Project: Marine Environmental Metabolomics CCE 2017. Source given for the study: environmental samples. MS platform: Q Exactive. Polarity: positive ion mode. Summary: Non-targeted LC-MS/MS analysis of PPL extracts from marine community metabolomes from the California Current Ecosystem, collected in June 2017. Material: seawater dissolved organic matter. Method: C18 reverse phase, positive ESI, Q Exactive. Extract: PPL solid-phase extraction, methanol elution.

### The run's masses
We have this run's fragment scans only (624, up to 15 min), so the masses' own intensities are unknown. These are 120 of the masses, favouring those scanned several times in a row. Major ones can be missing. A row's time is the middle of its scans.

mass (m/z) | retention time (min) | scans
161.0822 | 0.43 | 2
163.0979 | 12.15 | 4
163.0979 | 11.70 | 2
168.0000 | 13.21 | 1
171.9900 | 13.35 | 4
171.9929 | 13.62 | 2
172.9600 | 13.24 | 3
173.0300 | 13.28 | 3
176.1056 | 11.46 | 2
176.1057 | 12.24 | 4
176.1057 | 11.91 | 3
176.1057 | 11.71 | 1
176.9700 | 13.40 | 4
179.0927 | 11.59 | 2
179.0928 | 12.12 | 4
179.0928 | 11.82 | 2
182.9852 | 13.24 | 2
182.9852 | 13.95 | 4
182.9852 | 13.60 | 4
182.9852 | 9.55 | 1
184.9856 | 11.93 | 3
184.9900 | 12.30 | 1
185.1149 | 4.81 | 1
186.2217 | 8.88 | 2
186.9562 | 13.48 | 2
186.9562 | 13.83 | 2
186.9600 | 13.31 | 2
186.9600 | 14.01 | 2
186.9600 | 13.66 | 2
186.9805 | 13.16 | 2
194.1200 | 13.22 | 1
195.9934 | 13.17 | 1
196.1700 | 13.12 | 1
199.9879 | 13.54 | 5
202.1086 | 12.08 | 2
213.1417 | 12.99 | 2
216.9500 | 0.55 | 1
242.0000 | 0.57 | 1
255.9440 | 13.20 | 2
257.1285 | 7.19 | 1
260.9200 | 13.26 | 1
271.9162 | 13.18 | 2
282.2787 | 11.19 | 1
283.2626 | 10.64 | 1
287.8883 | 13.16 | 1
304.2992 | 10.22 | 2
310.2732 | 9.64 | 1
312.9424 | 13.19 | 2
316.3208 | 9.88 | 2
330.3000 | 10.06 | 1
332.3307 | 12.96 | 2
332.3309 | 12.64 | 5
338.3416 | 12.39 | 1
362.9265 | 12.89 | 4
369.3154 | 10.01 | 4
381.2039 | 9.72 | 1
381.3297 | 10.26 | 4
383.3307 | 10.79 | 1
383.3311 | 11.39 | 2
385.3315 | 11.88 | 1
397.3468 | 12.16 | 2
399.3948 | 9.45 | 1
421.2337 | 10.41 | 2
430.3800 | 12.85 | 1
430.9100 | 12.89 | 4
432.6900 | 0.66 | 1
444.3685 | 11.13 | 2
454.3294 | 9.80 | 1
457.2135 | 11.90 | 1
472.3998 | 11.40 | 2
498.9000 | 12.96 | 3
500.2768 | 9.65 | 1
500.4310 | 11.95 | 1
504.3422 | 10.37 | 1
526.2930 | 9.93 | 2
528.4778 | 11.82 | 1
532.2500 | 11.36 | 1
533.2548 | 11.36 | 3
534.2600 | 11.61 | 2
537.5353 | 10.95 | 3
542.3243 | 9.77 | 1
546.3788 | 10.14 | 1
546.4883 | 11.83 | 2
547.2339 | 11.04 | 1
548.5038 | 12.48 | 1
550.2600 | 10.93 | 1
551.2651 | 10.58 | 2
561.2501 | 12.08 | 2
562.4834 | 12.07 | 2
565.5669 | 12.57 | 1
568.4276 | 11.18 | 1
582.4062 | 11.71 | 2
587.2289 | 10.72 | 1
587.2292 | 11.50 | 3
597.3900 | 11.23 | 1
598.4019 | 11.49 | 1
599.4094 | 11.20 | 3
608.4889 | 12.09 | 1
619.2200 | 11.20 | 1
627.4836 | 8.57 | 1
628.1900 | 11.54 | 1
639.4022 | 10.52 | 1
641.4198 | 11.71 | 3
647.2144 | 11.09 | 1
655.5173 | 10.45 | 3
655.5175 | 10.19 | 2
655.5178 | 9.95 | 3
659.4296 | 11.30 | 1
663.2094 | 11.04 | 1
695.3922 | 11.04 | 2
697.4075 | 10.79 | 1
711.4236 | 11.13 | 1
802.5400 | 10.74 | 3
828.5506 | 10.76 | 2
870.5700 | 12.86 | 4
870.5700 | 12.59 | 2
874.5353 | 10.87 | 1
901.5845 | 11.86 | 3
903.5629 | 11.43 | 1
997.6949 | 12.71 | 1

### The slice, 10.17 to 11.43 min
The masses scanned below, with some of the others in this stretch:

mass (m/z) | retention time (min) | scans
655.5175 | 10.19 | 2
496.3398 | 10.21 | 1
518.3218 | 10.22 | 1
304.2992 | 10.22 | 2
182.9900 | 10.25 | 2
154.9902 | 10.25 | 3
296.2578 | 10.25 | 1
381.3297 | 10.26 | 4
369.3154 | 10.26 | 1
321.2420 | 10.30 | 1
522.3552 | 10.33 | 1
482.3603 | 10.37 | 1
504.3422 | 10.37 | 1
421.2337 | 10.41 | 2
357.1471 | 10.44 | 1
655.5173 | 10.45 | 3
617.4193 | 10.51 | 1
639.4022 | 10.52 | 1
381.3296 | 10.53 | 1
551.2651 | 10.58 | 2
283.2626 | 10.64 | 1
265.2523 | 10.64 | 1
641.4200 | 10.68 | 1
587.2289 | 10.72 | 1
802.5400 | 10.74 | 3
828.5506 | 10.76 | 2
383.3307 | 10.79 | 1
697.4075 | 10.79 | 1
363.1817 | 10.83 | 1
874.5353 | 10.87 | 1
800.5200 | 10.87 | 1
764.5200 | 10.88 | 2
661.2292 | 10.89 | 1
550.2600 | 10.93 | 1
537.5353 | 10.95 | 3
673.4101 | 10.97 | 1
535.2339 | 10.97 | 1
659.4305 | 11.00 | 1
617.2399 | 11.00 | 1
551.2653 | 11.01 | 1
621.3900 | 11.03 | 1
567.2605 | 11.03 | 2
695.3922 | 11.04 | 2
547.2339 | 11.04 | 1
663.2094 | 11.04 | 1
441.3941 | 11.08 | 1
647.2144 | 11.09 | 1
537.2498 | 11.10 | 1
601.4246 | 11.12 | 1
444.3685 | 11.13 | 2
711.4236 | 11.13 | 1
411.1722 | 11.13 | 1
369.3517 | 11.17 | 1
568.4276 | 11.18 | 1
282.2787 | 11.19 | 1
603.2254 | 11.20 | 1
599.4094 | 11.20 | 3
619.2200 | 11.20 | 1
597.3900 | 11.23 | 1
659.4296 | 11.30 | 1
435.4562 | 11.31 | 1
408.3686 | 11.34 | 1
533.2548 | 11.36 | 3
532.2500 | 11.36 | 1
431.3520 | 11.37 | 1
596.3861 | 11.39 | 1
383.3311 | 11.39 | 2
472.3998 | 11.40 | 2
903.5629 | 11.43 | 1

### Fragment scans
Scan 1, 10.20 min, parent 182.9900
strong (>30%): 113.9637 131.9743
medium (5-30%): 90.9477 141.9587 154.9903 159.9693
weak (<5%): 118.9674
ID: Likely inorganic or metal-containing ion. Confidence 0.80.

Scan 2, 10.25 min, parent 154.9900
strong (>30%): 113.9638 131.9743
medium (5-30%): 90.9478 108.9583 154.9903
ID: Likely inorganic or metal-containing ion. Confidence 0.80.

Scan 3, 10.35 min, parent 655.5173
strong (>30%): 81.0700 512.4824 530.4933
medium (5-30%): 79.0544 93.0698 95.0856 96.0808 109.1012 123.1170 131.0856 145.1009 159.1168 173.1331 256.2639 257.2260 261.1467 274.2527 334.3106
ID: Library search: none. Formula candidates: C37H72N2O5P+, score 0.36. Low-mass fragments fit 173.1331 C13H17+, 159.1168 C12H15+, 145.1009 C11H13+, 131.0856 C10H11+, 123.1170 C9H15+, 109.1012 C8H13+, 96.0808 C6H10N+, 95.0856 C7H11+, 93.0698 C7H9+, 81.0700 C6H9+, 79.0544 C6H7+.

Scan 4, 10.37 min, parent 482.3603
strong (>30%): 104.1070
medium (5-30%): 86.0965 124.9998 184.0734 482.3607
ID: Likely the lipid LPC O-16:0 (C24H52NO6P, [M+H]+). Confidence 0.84.
Assigned peaks:
m/z 86.0965 C5H12N+
m/z 104.1070 C5H14NO+
m/z 124.9998 C2H6O4P+
m/z 184.0734 C5H15NO4P+
m/z 482.3607 precursor

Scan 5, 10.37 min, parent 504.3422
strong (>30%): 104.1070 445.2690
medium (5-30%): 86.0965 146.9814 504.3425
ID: Elutes with scan 4, and together they fit one molecule, C24H52NO6P, as [M+H]+ there and [M+Na]+ here. A weak lead: LPC O-16:0, C24H52NO6P, [M+Na]+. Confidence 0.64.
Assigned peaks:
m/z 86.0965 C5H12N+
m/z 104.1070 C5H14NO+
m/z 146.9814 C2H5NaO4P+
m/z 445.2690 C21H43NaO6P+ loss of C3H9N
m/z 504.3425 precursor

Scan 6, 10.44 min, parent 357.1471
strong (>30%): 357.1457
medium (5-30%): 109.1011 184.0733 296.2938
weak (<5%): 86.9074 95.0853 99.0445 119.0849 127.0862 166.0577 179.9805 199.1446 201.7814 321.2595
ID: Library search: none. No confident formula. Low-mass fragments fit 109.1011 C8H13+, 99.0445 C5H7O2+, 95.0853 C7H11+.

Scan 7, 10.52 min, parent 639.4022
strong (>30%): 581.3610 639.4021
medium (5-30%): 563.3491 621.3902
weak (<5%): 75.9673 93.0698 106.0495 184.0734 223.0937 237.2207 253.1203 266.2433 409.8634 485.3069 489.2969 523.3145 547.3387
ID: Ion C40H56NaO5+, likely [M+Na]+ of C40H56O5; structure open. Confidence 0.90. Class: Prenol lipids. This ion alone may not settle the call.
Assigned peaks:
m/z 253.1203 C15H18NaO2+
m/z 489.2969 C30H42NaO4+
m/z 547.3387 C33H48NaO5+ loss of C7H8
m/z 563.3491 C37H48NaO3+ loss of C3H8O2
m/z 621.3902 C40H54NaO4+ loss of H2O
m/z 639.4021 precursor

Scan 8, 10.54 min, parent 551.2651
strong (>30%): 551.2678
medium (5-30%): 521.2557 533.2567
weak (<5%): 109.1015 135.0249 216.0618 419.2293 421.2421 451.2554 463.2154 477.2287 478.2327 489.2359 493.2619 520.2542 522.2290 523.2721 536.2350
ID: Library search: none. No confident formula. Neutral losses: CH2O to 521.2557. Low-mass fragments fit 109.1015 C8H13+.

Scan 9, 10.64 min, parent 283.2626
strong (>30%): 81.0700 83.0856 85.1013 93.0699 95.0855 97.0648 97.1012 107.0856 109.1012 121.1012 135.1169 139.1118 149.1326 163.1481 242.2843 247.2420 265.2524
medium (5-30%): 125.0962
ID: Ion C18H35O2+, likely [M+H]+ of C18H34O2; structure open. Confidence 0.75.
Assigned peaks:
m/z 81.0700 C6H9+
m/z 83.0856 C6H11+
m/z 85.1013 C6H13+
m/z 93.0699 C7H9+
m/z 95.0855 C7H11+
m/z 97.0648 C6H9O+
m/z 97.1012 C7H13+
m/z 107.0856 C8H11+
m/z 109.1012 C8H13+
m/z 121.1012 C9H13+
m/z 125.0962 C8H13O+
m/z 135.1169 C10H15+
m/z 139.1118 C9H15O+
m/z 149.1326 C11H17+
m/z 247.2420 C18H31+ loss of 2 H2O
m/z 265.2524 C18H33O+ loss of H2O

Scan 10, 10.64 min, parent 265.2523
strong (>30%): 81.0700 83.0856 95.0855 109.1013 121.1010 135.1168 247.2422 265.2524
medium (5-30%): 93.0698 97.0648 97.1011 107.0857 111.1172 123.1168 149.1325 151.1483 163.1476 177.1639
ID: Elutes with scan 9, and together they fit one molecule, C18H34O2, as [M+H]+ there and [M+H-H2O]+ here. That would make the ion C18H33O+.
Assigned peaks:
m/z 81.0700 C6H9+
m/z 83.0856 C6H11+
m/z 93.0698 C7H9+
m/z 95.0855 C7H11+
m/z 97.0648 C6H9O+
m/z 97.1011 C7H13+
m/z 107.0857 C8H11+
m/z 109.1013 C8H13+
m/z 111.1172 C8H15+
m/z 121.1010 C9H13+
m/z 123.1168 C9H15+
m/z 135.1168 C10H15+
m/z 149.1325 C11H17+
m/z 151.1483 C11H19+
m/z 163.1476 C12H19+
m/z 177.1639 C13H21+ loss of C5H12O
m/z 247.2422 C18H31+ loss of H2O
m/z 265.2524 precursor

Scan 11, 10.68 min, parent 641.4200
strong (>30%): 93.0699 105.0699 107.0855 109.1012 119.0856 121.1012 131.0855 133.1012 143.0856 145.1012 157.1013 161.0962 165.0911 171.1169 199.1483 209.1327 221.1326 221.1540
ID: Ion C42H57O5+, likely [M+H]+ of C42H56O5; structure open. Confidence 0.74.
Assigned peaks:
m/z 93.0699 C7H9+
m/z 105.0699 C8H9+
m/z 107.0855 C8H11+
m/z 109.1012 C8H13+
m/z 119.0856 C9H11+
m/z 121.1012 C9H13+
m/z 131.0855 C10H11+
m/z 133.1012 C10H13+
m/z 143.0856 C11H11+
m/z 145.1012 C11H13+
m/z 157.1013 C12H13+
m/z 161.0962 C11H13O+
m/z 165.0911 C10H13O2+
m/z 171.1169 C13H15+
m/z 199.1483 C15H19+
m/z 209.1327 C16H17+
m/z 221.1326 C17H17+
m/z 221.1540 C14H21O2+

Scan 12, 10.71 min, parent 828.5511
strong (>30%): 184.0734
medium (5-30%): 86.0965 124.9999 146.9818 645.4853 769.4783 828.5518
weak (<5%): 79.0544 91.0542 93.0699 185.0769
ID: Ion formula probably C46H80NNaO8P+. Confidence 0.85. Class: Glycerophospholipids.
Assigned peaks:
m/z 86.0965 C5H12N+
m/z 146.9818 C2H5NaO4P+
m/z 769.4783 C43H71NaO8P+ loss of C3H9N
m/z 828.5518 precursor

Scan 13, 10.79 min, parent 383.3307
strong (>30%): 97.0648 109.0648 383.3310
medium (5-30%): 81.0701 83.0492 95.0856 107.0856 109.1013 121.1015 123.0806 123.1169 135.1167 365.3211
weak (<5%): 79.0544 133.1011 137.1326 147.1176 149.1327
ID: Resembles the [M+H]+ spectrum of Brassicasterol (CC(C)C(C)C=CC(C)C1CCC2C3CC=C4CC(O)CCC4(C)C3CCC12C, m/z 399.3621); the precursor differs by -CH4. Formula C27H42O, [M+H]+. The formula is firmer than the structure.
Assigned peaks:
m/z 79.0544 C6H7+
m/z 81.0701 C6H9+
m/z 83.0492 C5H7O+
m/z 95.0856 C7H11+
m/z 97.0648 C6H9O+
m/z 107.0856 C8H11+
m/z 109.0648 C7H9O+
m/z 121.1015 C9H13+
m/z 123.0806 C8H11O+
m/z 123.1169 C9H15+
m/z 133.1011 C10H13+
m/z 135.1167 C10H15+
m/z 147.1176 C11H15+
m/z 149.1327 C11H17+
m/z 365.3211 C27H41+ loss of H2O
m/z 383.3310 precursor

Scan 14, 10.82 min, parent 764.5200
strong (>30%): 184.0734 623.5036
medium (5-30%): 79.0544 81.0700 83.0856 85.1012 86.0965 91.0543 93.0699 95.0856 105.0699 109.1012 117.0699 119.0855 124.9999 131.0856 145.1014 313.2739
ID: Composition C43H75NO8P+; not identified further. Confidence 1.00. Class: Glycerophospholipids.
Assigned peaks:
m/z 79.0544 C6H7+
m/z 81.0700 C6H9+
m/z 83.0856 C6H11+
m/z 85.1012 C6H13+
m/z 86.0965 C5H12N+
m/z 91.0543 C7H7+
m/z 93.0699 C7H9+
m/z 95.0856 C7H11+
m/z 105.0699 C8H9+
m/z 109.1012 C8H13+
m/z 117.0699 C9H9+
m/z 119.0855 C9H11+
m/z 124.9999 C2H6O4P+
m/z 131.0856 C10H11+
m/z 145.1014 C11H13+
m/z 184.0734 C5H15NO4P+
m/z 313.2739 C19H37O3+
m/z 623.5036 C41H67O4+

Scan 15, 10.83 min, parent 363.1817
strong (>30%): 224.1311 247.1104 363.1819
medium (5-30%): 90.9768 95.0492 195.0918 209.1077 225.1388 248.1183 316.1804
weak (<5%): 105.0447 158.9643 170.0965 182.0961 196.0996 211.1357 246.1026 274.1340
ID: Ion formula probably C21H23N4O2+. Confidence 0.56.
Assigned peaks:
m/z 95.0492 C6H7O+
m/z 105.0447 C6H5N2+
m/z 170.0965 C12H12N+
m/z 182.0961 C13H12N+
m/z 195.0918 C13H11N2+
m/z 209.1077 C14H13N2+
m/z 224.1311 C15H16N2+•
m/z 225.1388 C15H17N2+
m/z 246.1026 C16H12N3+
m/z 247.1104 C16H13N3+•
m/z 248.1183 C16H14N3+
m/z 274.1340 C18H16N3+ loss of C3H7NO2
m/z 363.1819 precursor

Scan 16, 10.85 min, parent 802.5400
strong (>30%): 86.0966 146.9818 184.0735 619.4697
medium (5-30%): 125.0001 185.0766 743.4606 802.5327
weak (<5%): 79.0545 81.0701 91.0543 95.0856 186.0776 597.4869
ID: Ion formula probably C44H78NNaO8P+. Confidence 0.87. Class: Glycerophospholipids.
Assigned peaks:
m/z 86.0966 C5H12N+
m/z 146.9818 C2H5NaO4P+
m/z 743.4606 C41H69NaO8P+ loss of C3H9N
m/z 802.5327 precursor

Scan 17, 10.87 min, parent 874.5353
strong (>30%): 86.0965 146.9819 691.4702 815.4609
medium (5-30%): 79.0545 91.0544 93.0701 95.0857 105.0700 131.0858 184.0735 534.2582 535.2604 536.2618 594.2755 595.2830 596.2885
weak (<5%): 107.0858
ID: Likely the lipid PC 42:11 (C50H78NO8P, [M+Na]+). Confidence 0.90.
Assigned peaks:
m/z 79.0545 C6H7+
m/z 86.0965 C5H12N+
m/z 91.0544 C7H7+
m/z 93.0701 C7H9+
m/z 95.0857 C7H11+
m/z 105.0700 C8H9+
m/z 107.0858 C8H11+
m/z 131.0858 C10H11+
m/z 146.9819 C2H5NaO4P+
m/z 534.2582 C26H42NNaO7P+
m/z 594.2755 C34H43O7P+•
m/z 595.2830 C34H44O7P+
m/z 815.4609 C47H69NaO8P+ loss of C3H9N

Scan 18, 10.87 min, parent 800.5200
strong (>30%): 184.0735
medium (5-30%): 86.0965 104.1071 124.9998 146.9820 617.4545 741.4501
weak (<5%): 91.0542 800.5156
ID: Composition C44H76NNaO8P+; not identified further. Confidence 0.98. Class: Glycerophospholipids.
Assigned peaks:
m/z 86.0965 C5H12N+
m/z 104.1071 C5H14NO+
m/z 146.9820 C2H5NaO4P+
m/z 800.5156 precursor

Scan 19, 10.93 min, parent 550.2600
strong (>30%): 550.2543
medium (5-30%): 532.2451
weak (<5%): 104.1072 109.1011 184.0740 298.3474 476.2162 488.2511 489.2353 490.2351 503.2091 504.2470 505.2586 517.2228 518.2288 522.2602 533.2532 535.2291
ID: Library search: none. No confident formula. Low-mass fragments fit 109.1011 C8H13+, 104.1072 C5H14NO+.

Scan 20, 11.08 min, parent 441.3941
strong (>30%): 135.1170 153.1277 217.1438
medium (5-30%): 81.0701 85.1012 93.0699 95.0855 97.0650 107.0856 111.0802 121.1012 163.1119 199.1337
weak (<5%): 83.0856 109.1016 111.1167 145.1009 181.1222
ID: Ion C27H53O4+, likely [M+H]+ of C27H52O4; structure open. Confidence 0.99. Class: Fatty Acyls.
Assigned peaks:
m/z 81.0701 C6H9+
m/z 85.1012 C6H13+
m/z 93.0699 C7H9+
m/z 95.0855 C7H11+
m/z 97.0650 C6H9O+
m/z 107.0856 C8H11+
m/z 111.0802 C7H11O+
m/z 121.1012 C9H13+
m/z 135.1170 C10H15+
m/z 153.1277 C10H17O+
m/z 163.1119 C11H15O+
m/z 199.1337 C11H19O3+
m/z 217.1438 C11H21O4+
Candidates for C27H52O4 [M+H]+, with the chance of each:
14% dioctyl undecanedioate, CCCCCCCCOC(=O)CCCCCCCCCC(=O)OCCCCCCCC (in silico)
4% 11-(2-hexyldecoxy)-11-oxoundecanoic acid, CCCCCCCCC(CCCCCC)COC(=O)CCCCCCCCCC(=O)O
3% CCCCCCCCCCCCCCCCOC(=O)CCCCCCCCCC(=O)O (in silico)
79% none of these

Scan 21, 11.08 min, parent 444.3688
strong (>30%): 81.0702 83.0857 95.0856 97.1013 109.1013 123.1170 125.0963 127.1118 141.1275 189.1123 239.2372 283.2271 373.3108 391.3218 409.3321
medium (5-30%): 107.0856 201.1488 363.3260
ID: Composition C25H50NO5+; not identified further. Confidence 0.97.
Assigned peaks:
m/z 81.0702 C6H9+
m/z 83.0857 C6H11+
m/z 95.0856 C7H11+
m/z 97.1013 C7H13+
m/z 107.0856 C8H11+
m/z 109.1013 C8H13+
m/z 123.1170 C9H15+
m/z 125.0963 C8H13O+
m/z 127.1118 C8H15O+
m/z 141.1275 C9H17O+
m/z 189.1123 C9H17O4+
m/z 201.1488 C11H21O3+
m/z 239.2372 C16H31O+
m/z 283.2271 C17H31O3+
m/z 363.3260 C24H43O2+
m/z 373.3108 C25H41O2+
m/z 391.3218 C25H43O3+ loss of 2 H2O + NH3
m/z 409.3321 C25H45O4+ loss of H2O + NH3

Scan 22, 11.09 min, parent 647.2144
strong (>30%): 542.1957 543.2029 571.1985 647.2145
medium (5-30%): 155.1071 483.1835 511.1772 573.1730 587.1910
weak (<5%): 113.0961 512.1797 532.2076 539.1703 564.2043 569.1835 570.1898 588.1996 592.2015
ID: Ion C36H31N4O8+, likely [M+H]+ of C36H30N4O8; structure open. Confidence 0.90. Class: Tetrapyrroles and derivatives.
Assigned peaks:
m/z 113.0961 C7H13O+
m/z 155.1071 C9H15O2+
m/z 542.1957 C35H28NO5+
m/z 571.1985 C34H27N4O5+ loss of C2H4O3
m/z 587.1910 C34H27N4O6+ loss of C2H4O2
m/z 647.2145 precursor

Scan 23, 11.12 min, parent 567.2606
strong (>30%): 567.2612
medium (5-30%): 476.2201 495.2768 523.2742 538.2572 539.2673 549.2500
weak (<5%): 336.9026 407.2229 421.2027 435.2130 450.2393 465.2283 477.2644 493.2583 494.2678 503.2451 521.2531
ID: Ion C33H35N4O5+, likely [M+H]+ of C33H34N4O5; structure open. Confidence 0.97. Class: Tetrapyrroles and derivatives.
Assigned peaks:
m/z 421.2027 C27H25N4O+
m/z 465.2283 C29H29N4O2+
m/z 476.2201 C30H28N4O2+•
m/z 477.2644 C31H33N4O+ loss of C2H2O4
m/z 493.2583 C31H33N4O2+ loss of C2H2O3
m/z 495.2768 C31H35N4O2+ loss of C2O3
m/z 503.2451 C32H31N4O2+ loss of CH2O2 + H2O
m/z 538.2572 C32H34N4O4+•
m/z 539.2673 C32H35N4O4+ loss of CO
m/z 549.2500 C33H33N4O4+ loss of H2O
m/z 567.2612 precursor
Candidates for C33H34N4O5 [M+H]+, with the chance of each:
8% C=Cc1c2[nH]c(c1C)C=C1NC(=C3c4[nH]c(c(C)c4C(=O)C3C(=O)O)C=c3[nH]c(c(C)c3C)=C2)C(CCC(=O)O)C1C
4% C=CC1=c2cc(C)c([nH]2)=Cc2[nH]c(c(CCC(=O)O)c2C)C=c2[nH]c(c(C)c2CCC(=O)O)=C(C=O)c2cc(C)c1[nH]2
88% none of these

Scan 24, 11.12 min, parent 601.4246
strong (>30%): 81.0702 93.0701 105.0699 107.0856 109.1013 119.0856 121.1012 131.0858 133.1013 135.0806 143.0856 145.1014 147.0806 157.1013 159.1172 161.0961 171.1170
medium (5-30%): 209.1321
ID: Composition C40H57O4+; not identified further. Confidence 1.00.
Assigned peaks:
m/z 81.0702 C6H9+
m/z 93.0701 C7H9+
m/z 105.0699 C8H9+
m/z 107.0856 C8H11+
m/z 109.1013 C8H13+
m/z 119.0856 C9H11+
m/z 121.1012 C9H13+
m/z 131.0858 C10H11+
m/z 133.1013 C10H13+
m/z 135.0806 C9H11O+
m/z 143.0856 C11H11+
m/z 145.1014 C11H13+
m/z 147.0806 C10H11O+
m/z 157.1013 C12H13+
m/z 159.1172 C12H15+
m/z 161.0961 C11H13O+
m/z 171.1170 C13H15+
m/z 209.1321 C16H17+

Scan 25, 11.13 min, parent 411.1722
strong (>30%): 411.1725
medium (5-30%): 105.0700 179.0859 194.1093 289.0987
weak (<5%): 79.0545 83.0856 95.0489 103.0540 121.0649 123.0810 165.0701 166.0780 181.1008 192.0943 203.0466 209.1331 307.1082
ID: Ion C24H28O4P+, likely [M+H]+ of C24H27O4P; structure open. Confidence 1.00. Class: Organic phosphoric acids and derivatives.
Assigned peaks:
m/z 79.0545 C6H7+
m/z 83.0856 C6H11+
m/z 95.0489 C6H7O+
m/z 103.0540 C8H7+
m/z 105.0700 C8H9+
m/z 121.0649 C8H9O+
m/z 123.0810 C8H11O+
m/z 165.0701 C13H9+
m/z 166.0780 C13H10+•
m/z 179.0859 C14H11+
m/z 181.1008 C14H13+
m/z 194.1093 C15H14+•
m/z 203.0466 C8H12O4P+
m/z 209.1331 C16H17+
m/z 289.0987 C16H18O3P+
m/z 411.1725 precursor

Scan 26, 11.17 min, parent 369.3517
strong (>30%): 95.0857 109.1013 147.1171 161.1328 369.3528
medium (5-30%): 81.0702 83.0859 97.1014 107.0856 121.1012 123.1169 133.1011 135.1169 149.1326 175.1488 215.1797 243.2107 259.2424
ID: Composition C27H45+; not identified further. Confidence 1.00. Class: Steroids and steroid derivatives.
Assigned peaks:
m/z 81.0702 C6H9+
m/z 83.0859 C6H11+
m/z 95.0857 C7H11+
m/z 97.1014 C7H13+
m/z 107.0856 C8H11+
m/z 109.1013 C8H13+
m/z 121.1012 C9H13+
m/z 123.1169 C9H15+
m/z 133.1011 C10H13+
m/z 135.1169 C10H15+
m/z 147.1171 C11H15+
m/z 149.1326 C11H17+
m/z 161.1328 C12H17+
m/z 175.1488 C13H19+
m/z 215.1797 C16H23+
m/z 243.2107 C18H27+
m/z 259.2424 C19H31+
m/z 369.3528 precursor

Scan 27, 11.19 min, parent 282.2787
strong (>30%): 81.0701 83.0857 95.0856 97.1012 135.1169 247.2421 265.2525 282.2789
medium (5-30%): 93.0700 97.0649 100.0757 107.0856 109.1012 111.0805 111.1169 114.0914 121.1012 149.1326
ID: Composition C18H36NO+; not identified further. Confidence 1.00. Class: Fatty Acyls. May be an in-source fragment.
Assigned peaks:
m/z 81.0701 C6H9+
m/z 83.0857 C6H11+
m/z 93.0700 C7H9+
m/z 95.0856 C7H11+
m/z 97.0649 C6H9O+
m/z 97.1012 C7H13+
m/z 100.0757 C5H10NO+
m/z 107.0856 C8H11+
m/z 109.1012 C8H13+
m/z 111.0805 C7H11O+
m/z 111.1169 C8H15+
m/z 114.0914 C6H12NO+
m/z 121.1012 C9H13+
m/z 135.1169 C10H15+
m/z 149.1326 C11H17+
m/z 247.2421 C18H31+ loss of H2O + NH3
m/z 265.2525 C18H33O+ loss of NH3
m/z 282.2789 precursor

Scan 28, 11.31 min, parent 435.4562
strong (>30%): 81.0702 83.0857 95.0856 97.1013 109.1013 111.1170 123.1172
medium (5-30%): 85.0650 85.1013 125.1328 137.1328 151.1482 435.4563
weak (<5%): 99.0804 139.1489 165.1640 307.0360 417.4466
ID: Ion formula probably C30H59O+. Confidence 0.81.
Assigned peaks:
m/z 81.0702 C6H9+
m/z 83.0857 C6H11+
m/z 85.0650 C5H9O+
m/z 85.1013 C6H13+
m/z 95.0856 C7H11+
m/z 97.1013 C7H13+
m/z 109.1013 C8H13+
m/z 111.1170 C8H15+
m/z 123.1172 C9H15+
m/z 125.1328 C9H17+
m/z 137.1328 C10H17+
m/z 151.1482 C11H19+
m/z 417.4466 C30H57+ loss of H2O
m/z 435.4563 precursor

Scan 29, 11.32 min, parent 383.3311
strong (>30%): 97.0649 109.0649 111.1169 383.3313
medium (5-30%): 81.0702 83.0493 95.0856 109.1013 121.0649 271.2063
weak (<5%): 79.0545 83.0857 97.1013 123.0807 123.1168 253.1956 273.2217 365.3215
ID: Ion C27H43O+, likely [M+H]+ of C27H42O; structure open. Confidence 0.97. Class: Steroids and steroid derivatives.
Assigned peaks:
m/z 81.0702 C6H9+
m/z 83.0493 C5H7O+
m/z 95.0856 C7H11+
m/z 97.0649 C6H9O+
m/z 109.0649 C7H9O+
m/z 109.1013 C8H13+
m/z 111.1169 C8H15+
m/z 121.0649 C8H9O+
m/z 123.0807 C8H11O+
m/z 271.2063 C19H27O+
m/z 365.3215 C27H41+ loss of H2O
m/z 383.3313 precursor

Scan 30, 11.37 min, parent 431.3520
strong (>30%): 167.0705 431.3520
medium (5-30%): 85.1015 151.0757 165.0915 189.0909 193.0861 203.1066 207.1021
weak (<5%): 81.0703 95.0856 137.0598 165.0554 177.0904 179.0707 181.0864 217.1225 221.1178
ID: Composition C28H47O3+; not identified further. Confidence 0.99.
Assigned peaks:
m/z 81.0703 C6H9+
m/z 85.1015 C6H13+
m/z 95.0856 C7H11+
m/z 151.0757 C9H11O2+
m/z 165.0554 C9H9O3+
m/z 165.0915 C10H13O2+
m/z 167.0705 C9H11O3+
m/z 177.0904 C11H13O2+
m/z 179.0707 C10H11O3+
m/z 189.0909 C12H13O2+
m/z 193.0861 C11H13O3+
m/z 203.1066 C13H15O2+
m/z 207.1021 C12H15O3+
m/z 217.1225 C14H17O2+
m/z 221.1178 C13H17O3+
m/z 431.3520 precursor

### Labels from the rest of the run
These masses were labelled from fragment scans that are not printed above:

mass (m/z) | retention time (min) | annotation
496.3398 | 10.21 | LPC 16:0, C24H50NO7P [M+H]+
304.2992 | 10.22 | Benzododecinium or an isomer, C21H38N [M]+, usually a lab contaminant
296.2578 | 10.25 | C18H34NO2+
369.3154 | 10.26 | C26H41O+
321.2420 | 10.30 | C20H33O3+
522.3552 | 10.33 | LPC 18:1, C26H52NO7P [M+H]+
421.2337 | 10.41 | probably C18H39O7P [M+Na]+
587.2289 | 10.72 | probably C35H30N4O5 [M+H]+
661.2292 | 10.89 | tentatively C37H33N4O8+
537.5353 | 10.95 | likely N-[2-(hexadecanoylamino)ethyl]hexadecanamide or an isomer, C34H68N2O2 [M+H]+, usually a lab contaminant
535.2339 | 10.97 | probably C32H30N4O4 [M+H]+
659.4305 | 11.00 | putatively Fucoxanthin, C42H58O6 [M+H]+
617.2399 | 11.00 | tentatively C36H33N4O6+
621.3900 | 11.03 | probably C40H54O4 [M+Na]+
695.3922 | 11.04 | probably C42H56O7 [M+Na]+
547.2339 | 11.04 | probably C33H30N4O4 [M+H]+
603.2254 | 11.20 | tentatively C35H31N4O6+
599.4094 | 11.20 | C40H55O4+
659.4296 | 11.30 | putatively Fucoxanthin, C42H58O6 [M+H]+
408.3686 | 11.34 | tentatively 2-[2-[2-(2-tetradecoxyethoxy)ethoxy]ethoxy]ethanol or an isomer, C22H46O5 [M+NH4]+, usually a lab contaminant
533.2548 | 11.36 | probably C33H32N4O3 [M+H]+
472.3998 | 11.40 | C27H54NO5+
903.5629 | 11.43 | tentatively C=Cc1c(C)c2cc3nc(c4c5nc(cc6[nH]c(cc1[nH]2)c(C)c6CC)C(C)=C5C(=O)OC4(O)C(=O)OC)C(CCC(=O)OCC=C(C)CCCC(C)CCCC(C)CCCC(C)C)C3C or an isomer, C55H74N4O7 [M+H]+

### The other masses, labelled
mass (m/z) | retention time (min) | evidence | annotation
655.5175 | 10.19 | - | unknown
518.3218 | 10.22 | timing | probably [M+Na]+ of the molecule that gives 496.3398 (LPC 16:0)
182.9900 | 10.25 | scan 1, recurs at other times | probably an inorganic or metal-containing ion (perhaps background, or a peak's tail)
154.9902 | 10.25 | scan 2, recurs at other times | probably an inorganic or metal-containing ion (perhaps background, or a peak's tail)
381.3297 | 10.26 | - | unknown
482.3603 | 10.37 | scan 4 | likely LPC O-16:0, C24H52NO6P [M+H]+
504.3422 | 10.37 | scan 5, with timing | probably [M+Na]+ of the molecule that gives 482.3603 (likely LPC O-16:0)
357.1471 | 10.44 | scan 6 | unknown
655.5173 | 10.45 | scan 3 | unknown
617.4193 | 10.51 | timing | probably [M+H]+ of the molecule that gives 639.4022 (C40H56O5)
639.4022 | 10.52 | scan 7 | probably C40H56O5 [M+Na]+
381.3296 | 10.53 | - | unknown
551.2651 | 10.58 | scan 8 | unknown
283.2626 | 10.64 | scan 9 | probably C18H34O2 [M+H]+
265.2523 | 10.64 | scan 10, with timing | probably [M+H-H2O]+ of the molecule that gives 283.2626 (C18H34O2)
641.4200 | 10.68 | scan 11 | probably C42H56O5 [M+H]+
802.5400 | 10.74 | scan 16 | tentatively C44H78NNaO8P+
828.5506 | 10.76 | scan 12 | tentatively C46H80NNaO8P+
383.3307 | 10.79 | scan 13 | probably C27H42O [M+H]+
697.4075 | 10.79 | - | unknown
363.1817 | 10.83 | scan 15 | tentatively C21H23N4O2+
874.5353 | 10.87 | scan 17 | likely PC 42:11, C50H78NO8P [M+Na]+
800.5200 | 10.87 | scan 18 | C44H76NNaO8P+
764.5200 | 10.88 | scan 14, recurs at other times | C43H75NO8P+ (perhaps background, or a peak's tail)
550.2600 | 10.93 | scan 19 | unknown
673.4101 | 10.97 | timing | probably [M+H]+ of the molecule that gives 695.3922 (C42H56O7)
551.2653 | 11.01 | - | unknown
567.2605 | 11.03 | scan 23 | probably C33H34N4O5 [M+H]+
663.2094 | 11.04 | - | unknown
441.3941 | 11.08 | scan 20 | probably C27H52O4 [M+H]+
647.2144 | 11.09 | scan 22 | probably C36H30N4O8 [M+H]+
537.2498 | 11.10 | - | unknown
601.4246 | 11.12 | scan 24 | C40H57O4+
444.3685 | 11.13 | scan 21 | C25H50NO5+
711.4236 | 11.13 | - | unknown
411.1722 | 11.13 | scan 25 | probably C24H27O4P [M+H]+
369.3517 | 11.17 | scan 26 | C27H45+
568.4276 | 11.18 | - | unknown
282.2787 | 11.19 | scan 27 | C18H36NO+
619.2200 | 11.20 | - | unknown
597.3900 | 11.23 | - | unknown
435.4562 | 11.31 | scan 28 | tentatively C30H59O+
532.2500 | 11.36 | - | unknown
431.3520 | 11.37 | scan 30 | C28H47O3+
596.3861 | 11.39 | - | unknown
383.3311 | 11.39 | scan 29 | probably C27H42O [M+H]+

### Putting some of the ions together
- At 10.21 min, 2 masses probably come from one molecule, LPC 16:0 (C24H50NO7P): 496.3398 [M+H]+ and 518.3218 [M+Na]+.
- At 10.37 min, 2 masses probably come from one molecule, likely LPC O-16:0 (C24H52NO6P): 482.3603 [M+H]+ and 504.3422 [M+Na]+.
- At 10.52 min, 2 masses probably come from one molecule, C40H56O5: 639.4022 [M+Na]+ and 617.4193 [M+H]+.
- At 10.64 min, 2 masses probably come from one molecule, C18H34O2: 283.2626 [M+H]+ and 265.2523 [M+H-H2O]+.
- At 11.04 min, 2 masses probably come from one molecule, C42H56O7: 695.3922 [M+Na]+ and 673.4101 [M+H]+.